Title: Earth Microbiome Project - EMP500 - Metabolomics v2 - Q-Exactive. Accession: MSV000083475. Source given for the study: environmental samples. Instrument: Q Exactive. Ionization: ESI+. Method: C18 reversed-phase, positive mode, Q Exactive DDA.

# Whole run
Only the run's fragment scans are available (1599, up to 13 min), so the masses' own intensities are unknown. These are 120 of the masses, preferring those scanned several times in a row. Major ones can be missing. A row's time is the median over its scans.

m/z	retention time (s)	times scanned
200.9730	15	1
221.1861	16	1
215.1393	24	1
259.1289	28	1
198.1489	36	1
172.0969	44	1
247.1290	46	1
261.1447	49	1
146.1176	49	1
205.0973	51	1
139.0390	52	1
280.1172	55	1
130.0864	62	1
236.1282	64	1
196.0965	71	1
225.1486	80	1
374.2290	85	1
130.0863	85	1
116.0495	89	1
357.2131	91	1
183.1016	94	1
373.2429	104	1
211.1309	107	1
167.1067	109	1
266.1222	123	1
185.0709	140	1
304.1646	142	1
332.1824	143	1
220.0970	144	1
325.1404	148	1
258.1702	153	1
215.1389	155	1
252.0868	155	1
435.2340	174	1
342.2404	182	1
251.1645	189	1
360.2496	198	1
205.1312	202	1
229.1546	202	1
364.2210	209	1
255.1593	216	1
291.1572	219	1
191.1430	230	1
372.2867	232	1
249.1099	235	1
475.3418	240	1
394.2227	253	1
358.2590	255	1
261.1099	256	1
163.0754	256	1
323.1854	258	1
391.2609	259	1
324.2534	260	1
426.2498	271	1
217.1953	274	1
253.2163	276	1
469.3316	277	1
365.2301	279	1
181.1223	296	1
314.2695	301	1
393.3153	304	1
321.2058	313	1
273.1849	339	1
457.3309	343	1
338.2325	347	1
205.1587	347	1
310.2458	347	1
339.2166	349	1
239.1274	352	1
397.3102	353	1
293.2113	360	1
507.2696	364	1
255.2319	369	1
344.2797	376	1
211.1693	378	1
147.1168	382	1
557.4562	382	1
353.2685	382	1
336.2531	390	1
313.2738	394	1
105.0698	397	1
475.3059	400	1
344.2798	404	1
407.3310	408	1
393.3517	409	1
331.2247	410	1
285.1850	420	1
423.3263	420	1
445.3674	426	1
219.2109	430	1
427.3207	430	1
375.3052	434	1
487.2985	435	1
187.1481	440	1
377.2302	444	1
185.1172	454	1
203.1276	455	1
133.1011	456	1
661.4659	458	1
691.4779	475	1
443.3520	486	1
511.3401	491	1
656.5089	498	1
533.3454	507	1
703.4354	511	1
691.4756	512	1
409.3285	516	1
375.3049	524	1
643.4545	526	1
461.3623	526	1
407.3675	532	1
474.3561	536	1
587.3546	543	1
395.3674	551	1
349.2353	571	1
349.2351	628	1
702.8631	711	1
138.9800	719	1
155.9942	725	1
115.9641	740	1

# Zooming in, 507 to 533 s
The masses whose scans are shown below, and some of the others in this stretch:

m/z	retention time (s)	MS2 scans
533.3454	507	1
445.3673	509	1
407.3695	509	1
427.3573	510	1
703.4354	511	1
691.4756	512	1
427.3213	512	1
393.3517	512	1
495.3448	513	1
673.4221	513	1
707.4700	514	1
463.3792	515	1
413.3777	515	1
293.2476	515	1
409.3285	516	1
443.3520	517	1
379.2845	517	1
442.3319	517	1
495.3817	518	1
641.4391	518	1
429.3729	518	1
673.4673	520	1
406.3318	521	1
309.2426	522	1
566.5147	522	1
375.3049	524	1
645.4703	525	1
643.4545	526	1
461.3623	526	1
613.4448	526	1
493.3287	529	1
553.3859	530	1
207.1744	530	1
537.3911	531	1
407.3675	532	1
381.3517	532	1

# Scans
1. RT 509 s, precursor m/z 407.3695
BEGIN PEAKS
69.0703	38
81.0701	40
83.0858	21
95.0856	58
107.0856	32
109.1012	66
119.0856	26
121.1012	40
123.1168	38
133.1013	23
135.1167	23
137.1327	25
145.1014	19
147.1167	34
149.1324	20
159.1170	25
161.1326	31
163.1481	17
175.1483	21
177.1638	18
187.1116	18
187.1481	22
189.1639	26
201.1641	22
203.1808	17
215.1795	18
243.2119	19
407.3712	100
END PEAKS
By mass alone: 163.1481 C12H19+, 161.1326 C12H17+, 159.1170 C12H15+, 149.1324 C11H17+, 137.1327 C10H17+, 123.1168 C9H15+, 119.0856 C9H11+, 109.1012 C8H13+, 107.0856 C8H11+, 95.0856 C7H11+, 83.0858 C6H11+, 81.0701 C6H9+, 69.0703 C5H9+. No confident formula. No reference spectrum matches.

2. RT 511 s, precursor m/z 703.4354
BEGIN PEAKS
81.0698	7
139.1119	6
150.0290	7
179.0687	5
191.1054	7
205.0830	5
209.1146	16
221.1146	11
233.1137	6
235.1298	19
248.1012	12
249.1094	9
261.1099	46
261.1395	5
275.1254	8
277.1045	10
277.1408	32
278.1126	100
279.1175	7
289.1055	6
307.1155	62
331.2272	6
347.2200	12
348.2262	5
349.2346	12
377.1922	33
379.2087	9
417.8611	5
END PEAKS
By mass alone: 139.1119 C9H15O+, 81.0698 C6H9+. No confident formula. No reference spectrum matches.

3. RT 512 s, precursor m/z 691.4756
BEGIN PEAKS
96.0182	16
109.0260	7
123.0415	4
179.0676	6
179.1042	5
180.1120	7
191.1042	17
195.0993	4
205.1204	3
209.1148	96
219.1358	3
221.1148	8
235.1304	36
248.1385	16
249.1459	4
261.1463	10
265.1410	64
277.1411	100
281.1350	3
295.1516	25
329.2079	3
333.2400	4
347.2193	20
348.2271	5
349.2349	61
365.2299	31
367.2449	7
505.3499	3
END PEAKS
No confident formula. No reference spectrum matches.

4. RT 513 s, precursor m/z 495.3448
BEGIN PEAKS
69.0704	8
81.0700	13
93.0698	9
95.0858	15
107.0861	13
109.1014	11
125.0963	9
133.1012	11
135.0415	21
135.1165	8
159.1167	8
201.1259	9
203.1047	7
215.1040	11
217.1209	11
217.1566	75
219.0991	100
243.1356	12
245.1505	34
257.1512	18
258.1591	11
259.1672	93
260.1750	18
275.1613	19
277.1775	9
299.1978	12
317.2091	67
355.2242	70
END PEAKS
Tentative composition C30H48NaO4+.
Fragment ions:
355.2242: C21H32NaO3+
317.2091: C18H30NaO3+
299.1978: C18H28NaO2+
277.1775: C15H26NaO3+
275.1613: C15H24NaO3+
259.1672: C15H24NaO2+
258.1591: C15H23NaO2+•
257.1512: C15H22NaO2+
245.1505: C14H22NaO2+
243.1356: C14H20NaO2+
219.0991: C11H16NaO3+
217.1566: C13H22NaO+
217.1209: C12H18NaO2+
215.1040: C12H16NaO2+
203.1047: C11H16NaO2+
201.1259: C12H18NaO+
159.1167: C12H15+
135.0415: C6H8NaO2+
125.0963: C8H13O+
109.1014: C8H13+
107.0861: C8H11+
95.0858: C7H11+
93.0698: C7H9+
81.0700: C6H9+
69.0704: C5H9+

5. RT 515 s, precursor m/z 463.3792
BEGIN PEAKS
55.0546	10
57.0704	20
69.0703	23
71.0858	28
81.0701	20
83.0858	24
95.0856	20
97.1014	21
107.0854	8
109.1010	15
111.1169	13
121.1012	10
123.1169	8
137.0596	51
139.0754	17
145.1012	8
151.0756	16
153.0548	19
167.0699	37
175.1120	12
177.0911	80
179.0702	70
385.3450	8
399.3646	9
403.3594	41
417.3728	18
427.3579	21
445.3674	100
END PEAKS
C29H51O4+; most likely C29H50O4 as [M+H]+. No structure assigned.
Structure candidates for C29H50O4 [M+H]+, most likely first:
CC1=C(C)C(=O)C2(CCC(C)(O)CCCC(C)CCCC(C)CCCC(C)C)OC2(C)C1=O, p=0.12
Alpha-Tocospiro A, CC(=O)C1(O)C(C)=C(C)C(=O)C12CCC(C)(CCCC(C)CCCC(C)CCCC(C)C)O2, p=0.08
CC1=C(CCC(C)(O)CCCC(C)CCCC(C)CCCC(C)C)C(=O)C2(C)OC2(C)C1=O, p=0.08
CC(=O)C12OC(C)(CCCC(C)CCCC(C)CCCC(C)C)CCC1(O)C(=O)C(C)=C2C, p=0.06
CC1=C(C)C(=O)C2(CCC(C)(CCCC(C)CCCC(C)CCCC(C)C)O2)C(C)(O)C1=O, p=0.04
other, p=0.62
Fragment ions:
445.3674: C29H49O3+ loss of H2O
427.3579: C29H47O2+ loss of 2 H2O
417.3728: C28H49O2+ loss of CH2O2
179.0702: C10H11O3+
177.0911: C11H13O2+
175.1120: C12H15O+
167.0699: C9H11O3+
153.0548: C8H9O3+
151.0756: C9H11O2+
139.0754: C8H11O2+
137.0596: C8H9O2+
123.1169: C9H15+
111.1169: C8H15+
109.1010: C8H13+
107.0854: C8H11+
97.1014: C7H13+
95.0856: C7H11+
83.0858: C6H11+
81.0701: C6H9+
71.0858: C5H11+
69.0703: C5H9+
57.0704: C4H9+
55.0546: C4H7+

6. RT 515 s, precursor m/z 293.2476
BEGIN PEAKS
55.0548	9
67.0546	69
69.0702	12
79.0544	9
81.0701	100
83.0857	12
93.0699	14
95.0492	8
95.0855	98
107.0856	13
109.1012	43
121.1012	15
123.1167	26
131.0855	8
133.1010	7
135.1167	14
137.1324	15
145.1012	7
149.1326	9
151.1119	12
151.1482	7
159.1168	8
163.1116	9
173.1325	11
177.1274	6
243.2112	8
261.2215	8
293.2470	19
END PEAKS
A weak lead: FA 18:3 methyl ester, C19H32O2, [M+H]+.
Fragment ions:
293.2470: C19H33O2+ precursor
261.2215: C18H29O+ loss of CH4O
243.2112: C18H27+
177.1274: C12H17O+
163.1116: C11H15O+
159.1168: C12H15+
151.1482: C11H19+
151.1119: C10H15O+
149.1326: C11H17+
137.1324: C10H17+
123.1167: C9H15+
109.1012: C8H13+
107.0856: C8H11+
95.0855: C7H11+
95.0492: C6H7O+
93.0699: C7H9+
83.0857: C6H11+
81.0701: C6H9+
79.0544: C6H7+
69.0702: C5H9+
67.0546: C5H7+
55.0548: C4H7+

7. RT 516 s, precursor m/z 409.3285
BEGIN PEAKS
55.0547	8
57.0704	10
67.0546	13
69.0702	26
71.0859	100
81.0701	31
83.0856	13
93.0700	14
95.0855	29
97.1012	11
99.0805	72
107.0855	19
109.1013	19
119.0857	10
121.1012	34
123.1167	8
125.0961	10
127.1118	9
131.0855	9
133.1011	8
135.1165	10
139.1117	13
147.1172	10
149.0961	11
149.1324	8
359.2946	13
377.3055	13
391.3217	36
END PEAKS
By mass alone: 149.1324 C11H17+, 149.0961 C10H13O+, 139.1117 C9H15O+, 127.1118 C8H15O+, 125.0961 C8H13O+, 123.1167 C9H15+, 119.0857 C9H11+, 109.1013 C8H13+, 107.0855 C8H11+, 99.0805 C6H11O+, 97.1012 C7H13+, 95.0855 C7H11+, 93.0700 C7H9+, 83.0856 C6H11+, 81.0701 C6H9+, 71.0859 C5H11+, 69.0702 C5H9+, 67.0546 C5H7+, 57.0704 C4H9+, 55.0547 C4H7+. No confident formula. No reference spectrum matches.

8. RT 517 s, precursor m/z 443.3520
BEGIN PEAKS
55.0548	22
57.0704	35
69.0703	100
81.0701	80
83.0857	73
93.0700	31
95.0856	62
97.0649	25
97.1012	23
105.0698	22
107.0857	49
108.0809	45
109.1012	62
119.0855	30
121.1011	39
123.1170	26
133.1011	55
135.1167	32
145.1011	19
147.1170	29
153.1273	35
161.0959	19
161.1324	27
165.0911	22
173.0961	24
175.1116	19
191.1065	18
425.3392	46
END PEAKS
C29H47O3+; most likely C29H46O3 as [M+H]+. No structure assigned.
Fragment ions:
191.1065: C12H15O2+
175.1116: C12H15O+
173.0961: C12H13O+
165.0911: C10H13O2+
161.1324: C12H17+
161.0959: C11H13O+
153.1273: C10H17O+
123.1170: C9H15+
119.0855: C9H11+
109.1012: C8H13+
107.0857: C8H11+
105.0698: C8H9+
97.1012: C7H13+
97.0649: C6H9O+
95.0856: C7H11+
93.0700: C7H9+
83.0857: C6H11+
81.0701: C6H9+
69.0703: C5H9+
57.0704: C4H9+
55.0548: C4H7+

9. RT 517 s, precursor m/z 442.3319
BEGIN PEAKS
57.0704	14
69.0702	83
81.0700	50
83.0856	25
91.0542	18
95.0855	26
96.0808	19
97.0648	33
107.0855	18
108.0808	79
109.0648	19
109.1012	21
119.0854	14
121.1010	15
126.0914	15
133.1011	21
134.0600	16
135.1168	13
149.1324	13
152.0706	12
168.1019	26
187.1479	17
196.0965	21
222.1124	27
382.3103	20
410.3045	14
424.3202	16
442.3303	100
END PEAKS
Ion formula C28H44NO3+; adduct and structure open.
Fragment ions:
442.3303: C28H44NO3+ precursor
424.3202: C28H42NO2+ loss of H2O
410.3045: C27H40NO2+ loss of CH4O
382.3103: C26H40NO+ loss of C2H4O2
222.1124: C12H16NO3+
196.0965: C10H14NO3+
187.1479: C14H19+
168.1019: C9H14NO2+
152.0706: C8H10NO2+
149.1324: C11H17+
134.0600: C8H8NO+
126.0914: C7H12NO+
119.0854: C9H11+
109.1012: C8H13+
109.0648: C7H9O+
108.0808: C7H10N+
107.0855: C8H11+
97.0648: C6H9O+
96.0808: C6H10N+
95.0855: C7H11+
91.0542: C7H7+
83.0856: C6H11+
81.0700: C6H9+
69.0702: C5H9+
57.0704: C4H9+

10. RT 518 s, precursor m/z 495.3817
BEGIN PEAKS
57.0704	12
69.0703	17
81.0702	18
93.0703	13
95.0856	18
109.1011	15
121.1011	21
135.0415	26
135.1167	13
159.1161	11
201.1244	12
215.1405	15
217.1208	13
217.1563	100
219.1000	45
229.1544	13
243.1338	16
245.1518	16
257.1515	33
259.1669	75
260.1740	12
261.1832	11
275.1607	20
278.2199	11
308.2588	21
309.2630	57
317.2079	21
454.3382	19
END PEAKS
Tentative composition C31H52NaO3+.
Structure candidates for C31H52O3 [M+Na]+, most likely first:
alpha-TOCHOPHERYL ACETATE, CC(=O)Oc1c(C)c(C)c2c(c1C)CCC(C)(CCCC(C)CCCC(C)CCCC(C)C)O2, p=0.13
other, p=0.87
Fragment ions:
317.2079: C18H30NaO3+
261.1832: C15H26NaO2+
259.1669: C15H24NaO2+
257.1515: C15H22NaO2+
245.1518: C14H22NaO2+
219.1000: C11H16NaO3+
217.1563: C13H22NaO+
217.1208: C12H18NaO2+
215.1405: C13H20NaO+
201.1244: C12H18NaO+
159.1161: C12H15+
135.0415: C6H8NaO2+
109.1011: C8H13+
95.0856: C7H11+
93.0703: C7H9+
81.0702: C6H9+
69.0703: C5H9+
57.0704: C4H9+

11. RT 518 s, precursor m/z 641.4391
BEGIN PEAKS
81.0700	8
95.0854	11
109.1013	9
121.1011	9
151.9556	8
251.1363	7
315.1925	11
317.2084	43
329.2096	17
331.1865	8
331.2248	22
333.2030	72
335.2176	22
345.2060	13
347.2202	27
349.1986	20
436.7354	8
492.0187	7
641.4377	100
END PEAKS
By mass alone: 109.1013 C8H13+, 95.0854 C7H11+, 81.0700 C6H9+. No confident formula. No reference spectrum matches.

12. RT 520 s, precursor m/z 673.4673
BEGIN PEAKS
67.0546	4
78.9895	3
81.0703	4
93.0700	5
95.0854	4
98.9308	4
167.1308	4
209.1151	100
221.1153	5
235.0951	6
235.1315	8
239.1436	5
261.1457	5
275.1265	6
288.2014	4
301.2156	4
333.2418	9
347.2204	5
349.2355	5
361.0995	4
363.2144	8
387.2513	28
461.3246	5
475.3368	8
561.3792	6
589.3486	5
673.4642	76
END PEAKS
Tentative composition C40H65O8+.

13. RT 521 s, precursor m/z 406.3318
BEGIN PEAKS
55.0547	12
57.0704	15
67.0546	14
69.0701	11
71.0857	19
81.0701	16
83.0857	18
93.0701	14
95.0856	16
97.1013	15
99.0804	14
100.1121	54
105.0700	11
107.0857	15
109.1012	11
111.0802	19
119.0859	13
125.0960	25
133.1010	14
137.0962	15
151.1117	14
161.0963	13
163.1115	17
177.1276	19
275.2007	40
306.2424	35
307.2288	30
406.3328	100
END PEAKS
Tentative composition C25H44NO3+.
Fragment ions:
406.3328: C25H44NO3+ precursor
306.2424: C19H32NO2+
275.2007: C18H27O2+
177.1276: C12H17O+
163.1115: C11H15O+
161.0963: C11H13O+
151.1117: C10H15O+
137.0962: C9H13O+
125.0960: C8H13O+
119.0859: C9H11+
111.0802: C7H11O+
109.1012: C8H13+
107.0857: C8H11+
105.0700: C8H9+
100.1121: C6H14N+
99.0804: C6H11O+
97.1013: C7H13+
95.0856: C7H11+
93.0701: C7H9+
83.0857: C6H11+
81.0701: C6H9+
71.0857: C5H11+
69.0701: C5H9+
67.0546: C5H7+
57.0704: C4H9+
55.0547: C4H7+

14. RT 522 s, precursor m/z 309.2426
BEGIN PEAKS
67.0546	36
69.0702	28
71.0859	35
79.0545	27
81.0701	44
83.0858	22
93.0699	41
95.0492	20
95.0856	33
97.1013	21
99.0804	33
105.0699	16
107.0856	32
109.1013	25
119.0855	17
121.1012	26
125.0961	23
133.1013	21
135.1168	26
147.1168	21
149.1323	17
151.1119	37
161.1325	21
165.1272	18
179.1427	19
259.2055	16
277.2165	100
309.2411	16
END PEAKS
Likely the lipid FA 18:3;O methyl ester (C19H32O3, [M+H]+).
Fragment ions:
309.2411: C19H33O3+ precursor
277.2165: C18H29O2+ loss of CH4O
259.2055: C18H27O+
179.1427: C12H19O+
165.1272: C11H17O+
161.1325: C12H17+
151.1119: C10H15O+
149.1323: C11H17+
125.0961: C8H13O+
119.0855: C9H11+
109.1013: C8H13+
107.0856: C8H11+
105.0699: C8H9+
99.0804: C6H11O+
97.1013: C7H13+
95.0856: C7H11+
95.0492: C6H7O+
93.0699: C7H9+
83.0858: C6H11+
81.0701: C6H9+
79.0545: C6H7+
71.0859: C5H11+
69.0702: C5H9+
67.0546: C5H7+

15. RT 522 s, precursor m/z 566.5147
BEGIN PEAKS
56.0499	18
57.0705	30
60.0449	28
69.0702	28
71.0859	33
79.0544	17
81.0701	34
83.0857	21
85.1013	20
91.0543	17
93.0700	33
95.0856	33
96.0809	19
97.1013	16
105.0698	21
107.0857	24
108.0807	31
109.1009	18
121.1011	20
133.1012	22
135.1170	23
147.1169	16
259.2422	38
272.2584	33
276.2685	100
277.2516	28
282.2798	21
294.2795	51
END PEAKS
A weak lead: Cer 35:2;O3, C35H67NO4, [M+H]+.
Fragment ions:
294.2795: C19H36NO+
282.2798: C18H36NO+
276.2685: C19H34N+
272.2584: C16H34NO2+
259.2422: C19H31+
109.1009: C8H13+
108.0807: C7H10N+
107.0857: C8H11+
105.0698: C8H9+
97.1013: C7H13+
96.0809: C6H10N+
95.0856: C7H11+
93.0700: C7H9+
91.0543: C7H7+
85.1013: C6H13+
83.0857: C6H11+
81.0701: C6H9+
79.0544: C6H7+
71.0859: C5H11+
69.0702: C5H9+
60.0449: C2H6NO+
57.0705: C4H9+
56.0499: C3H6N+

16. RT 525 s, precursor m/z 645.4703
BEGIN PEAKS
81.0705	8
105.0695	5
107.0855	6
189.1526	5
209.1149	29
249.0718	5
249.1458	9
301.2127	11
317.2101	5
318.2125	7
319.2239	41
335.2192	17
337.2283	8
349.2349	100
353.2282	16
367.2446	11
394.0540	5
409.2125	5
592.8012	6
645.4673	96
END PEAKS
C37H66NaO7+; most likely C37H66O7 as [M+Na]+. No structure assigned.
Fragment ions:
645.4673: C37H66NaO7+ precursor
367.2446: C19H36NaO5+
349.2349: C19H34NaO4+
335.2192: C18H32NaO4+
319.2239: C18H32NaO3+
249.1458: C13H22NaO3+
209.1149: C10H18NaO3+
107.0855: C8H11+
105.0695: C8H9+
81.0705: C6H9+

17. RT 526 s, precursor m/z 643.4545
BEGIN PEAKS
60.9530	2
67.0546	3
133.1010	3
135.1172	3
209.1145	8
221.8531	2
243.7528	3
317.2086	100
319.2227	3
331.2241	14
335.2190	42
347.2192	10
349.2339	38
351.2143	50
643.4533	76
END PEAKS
Tentative composition C37H64NaO7+. This ion alone may not settle the call.
Fragment ions:
643.4533: C37H64NaO7+ precursor
351.2143: C18H32NaO5+
349.2339: C19H34NaO4+
347.2192: C19H32NaO4+
335.2190: C18H32NaO4+
331.2241: C19H32NaO3+
317.2086: C18H30NaO3+
209.1145: C10H18NaO3+

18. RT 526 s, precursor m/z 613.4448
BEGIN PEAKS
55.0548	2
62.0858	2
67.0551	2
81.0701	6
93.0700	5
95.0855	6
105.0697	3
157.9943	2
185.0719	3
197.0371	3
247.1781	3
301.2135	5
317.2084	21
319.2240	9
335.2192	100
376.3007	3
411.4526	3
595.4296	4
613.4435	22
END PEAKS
C36H62NaO6+; most likely C36H62O6 as [M+Na]+. No structure assigned. Class: Fatty Acyls. A better scan would help confirm this.
Fragment ions:
613.4435: C36H62NaO6+ precursor
335.2192: C18H32NaO4+
319.2240: C18H32NaO3+
317.2084: C18H30NaO3+
301.2135: C18H30NaO2+
95.0855: C7H11+
93.0700: C7H9+
81.0701: C6H9+

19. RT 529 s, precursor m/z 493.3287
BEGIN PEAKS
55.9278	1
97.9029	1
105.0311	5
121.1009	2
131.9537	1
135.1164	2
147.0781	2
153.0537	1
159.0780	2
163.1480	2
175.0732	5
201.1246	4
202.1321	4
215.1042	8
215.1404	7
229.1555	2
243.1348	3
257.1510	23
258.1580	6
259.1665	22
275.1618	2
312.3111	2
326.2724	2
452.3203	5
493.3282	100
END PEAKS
Tentative composition C30H46NaO4+. This ion alone may not settle the call.
Fragment ions:
493.3282: C30H46NaO4+ precursor
275.1618: C15H24NaO3+
259.1665: C15H24NaO2+
257.1510: C15H22NaO2+
243.1348: C14H20NaO2+
229.1555: C14H22NaO+
215.1404: C13H20NaO+
215.1042: C12H16NaO2+
201.1246: C12H18NaO+
175.0732: C9H12NaO2+
163.1480: C12H19+
159.0780: C9H12NaO+
153.0537: C8H9O3+
147.0781: C8H12NaO+
105.0311: C5H6NaO+

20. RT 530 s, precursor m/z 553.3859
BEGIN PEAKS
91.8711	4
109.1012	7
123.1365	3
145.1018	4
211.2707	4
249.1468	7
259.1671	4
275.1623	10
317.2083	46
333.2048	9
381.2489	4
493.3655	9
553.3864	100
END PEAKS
Precursor loses C2H4O2 to 493.3655. By mass alone: 109.1012 C8H13+. Tentative formulas, best first: C33H54NaO5+ 0.09. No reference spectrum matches.

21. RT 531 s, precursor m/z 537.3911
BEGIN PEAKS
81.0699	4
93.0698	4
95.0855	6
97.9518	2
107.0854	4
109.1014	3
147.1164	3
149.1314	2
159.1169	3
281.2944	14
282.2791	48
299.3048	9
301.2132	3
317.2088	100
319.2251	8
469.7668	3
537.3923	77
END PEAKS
By mass alone: 95.0855 C7H11+. No confident formula. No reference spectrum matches.

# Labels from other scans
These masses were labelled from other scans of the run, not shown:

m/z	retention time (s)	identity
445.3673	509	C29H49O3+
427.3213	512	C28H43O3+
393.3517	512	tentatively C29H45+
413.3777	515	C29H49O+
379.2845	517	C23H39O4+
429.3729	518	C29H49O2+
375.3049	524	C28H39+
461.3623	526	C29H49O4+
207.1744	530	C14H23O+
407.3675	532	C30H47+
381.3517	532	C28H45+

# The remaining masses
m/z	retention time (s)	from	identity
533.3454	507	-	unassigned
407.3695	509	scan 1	unassigned
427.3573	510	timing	probably [M+H-2H2O]+ of the molecule that gives 463.3792 (C29H50O4)
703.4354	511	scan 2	unassigned
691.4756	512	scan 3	unassigned
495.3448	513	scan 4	tentatively C30H48NaO4+
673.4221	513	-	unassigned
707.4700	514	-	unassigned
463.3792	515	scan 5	probably C29H50O4 [M+H]+
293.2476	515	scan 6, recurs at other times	tentatively FA 18:3 methyl ester, C19H32O2 [M+H]+ (perhaps background, or a peak's tail)
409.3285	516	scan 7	unassigned
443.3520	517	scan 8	probably C29H46O3 [M+H]+
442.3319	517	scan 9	C28H44NO3+
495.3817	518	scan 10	tentatively C31H52NaO3+
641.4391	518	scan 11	unassigned
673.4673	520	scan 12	tentatively C40H65O8+
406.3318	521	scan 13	tentatively C25H44NO3+
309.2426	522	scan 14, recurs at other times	likely FA 18:3;O methyl ester, C19H32O3 [M+H]+ (perhaps background, or a peak's tail)
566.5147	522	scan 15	tentatively Cer 35:2;O3, C35H67NO4 [M+H]+
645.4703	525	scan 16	probably C37H66O7 [M+Na]+
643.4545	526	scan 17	tentatively C37H64NaO7+
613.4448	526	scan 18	probably C36H62O6 [M+Na]+
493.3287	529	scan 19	tentatively C30H46NaO4+
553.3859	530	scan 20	unassigned
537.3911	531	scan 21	unassigned

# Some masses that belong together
- At 515 s, 2 masses probably come from one molecule, C29H50O4: 463.3792 [M+H]+ and 427.3573 [M+H-2H2O]+.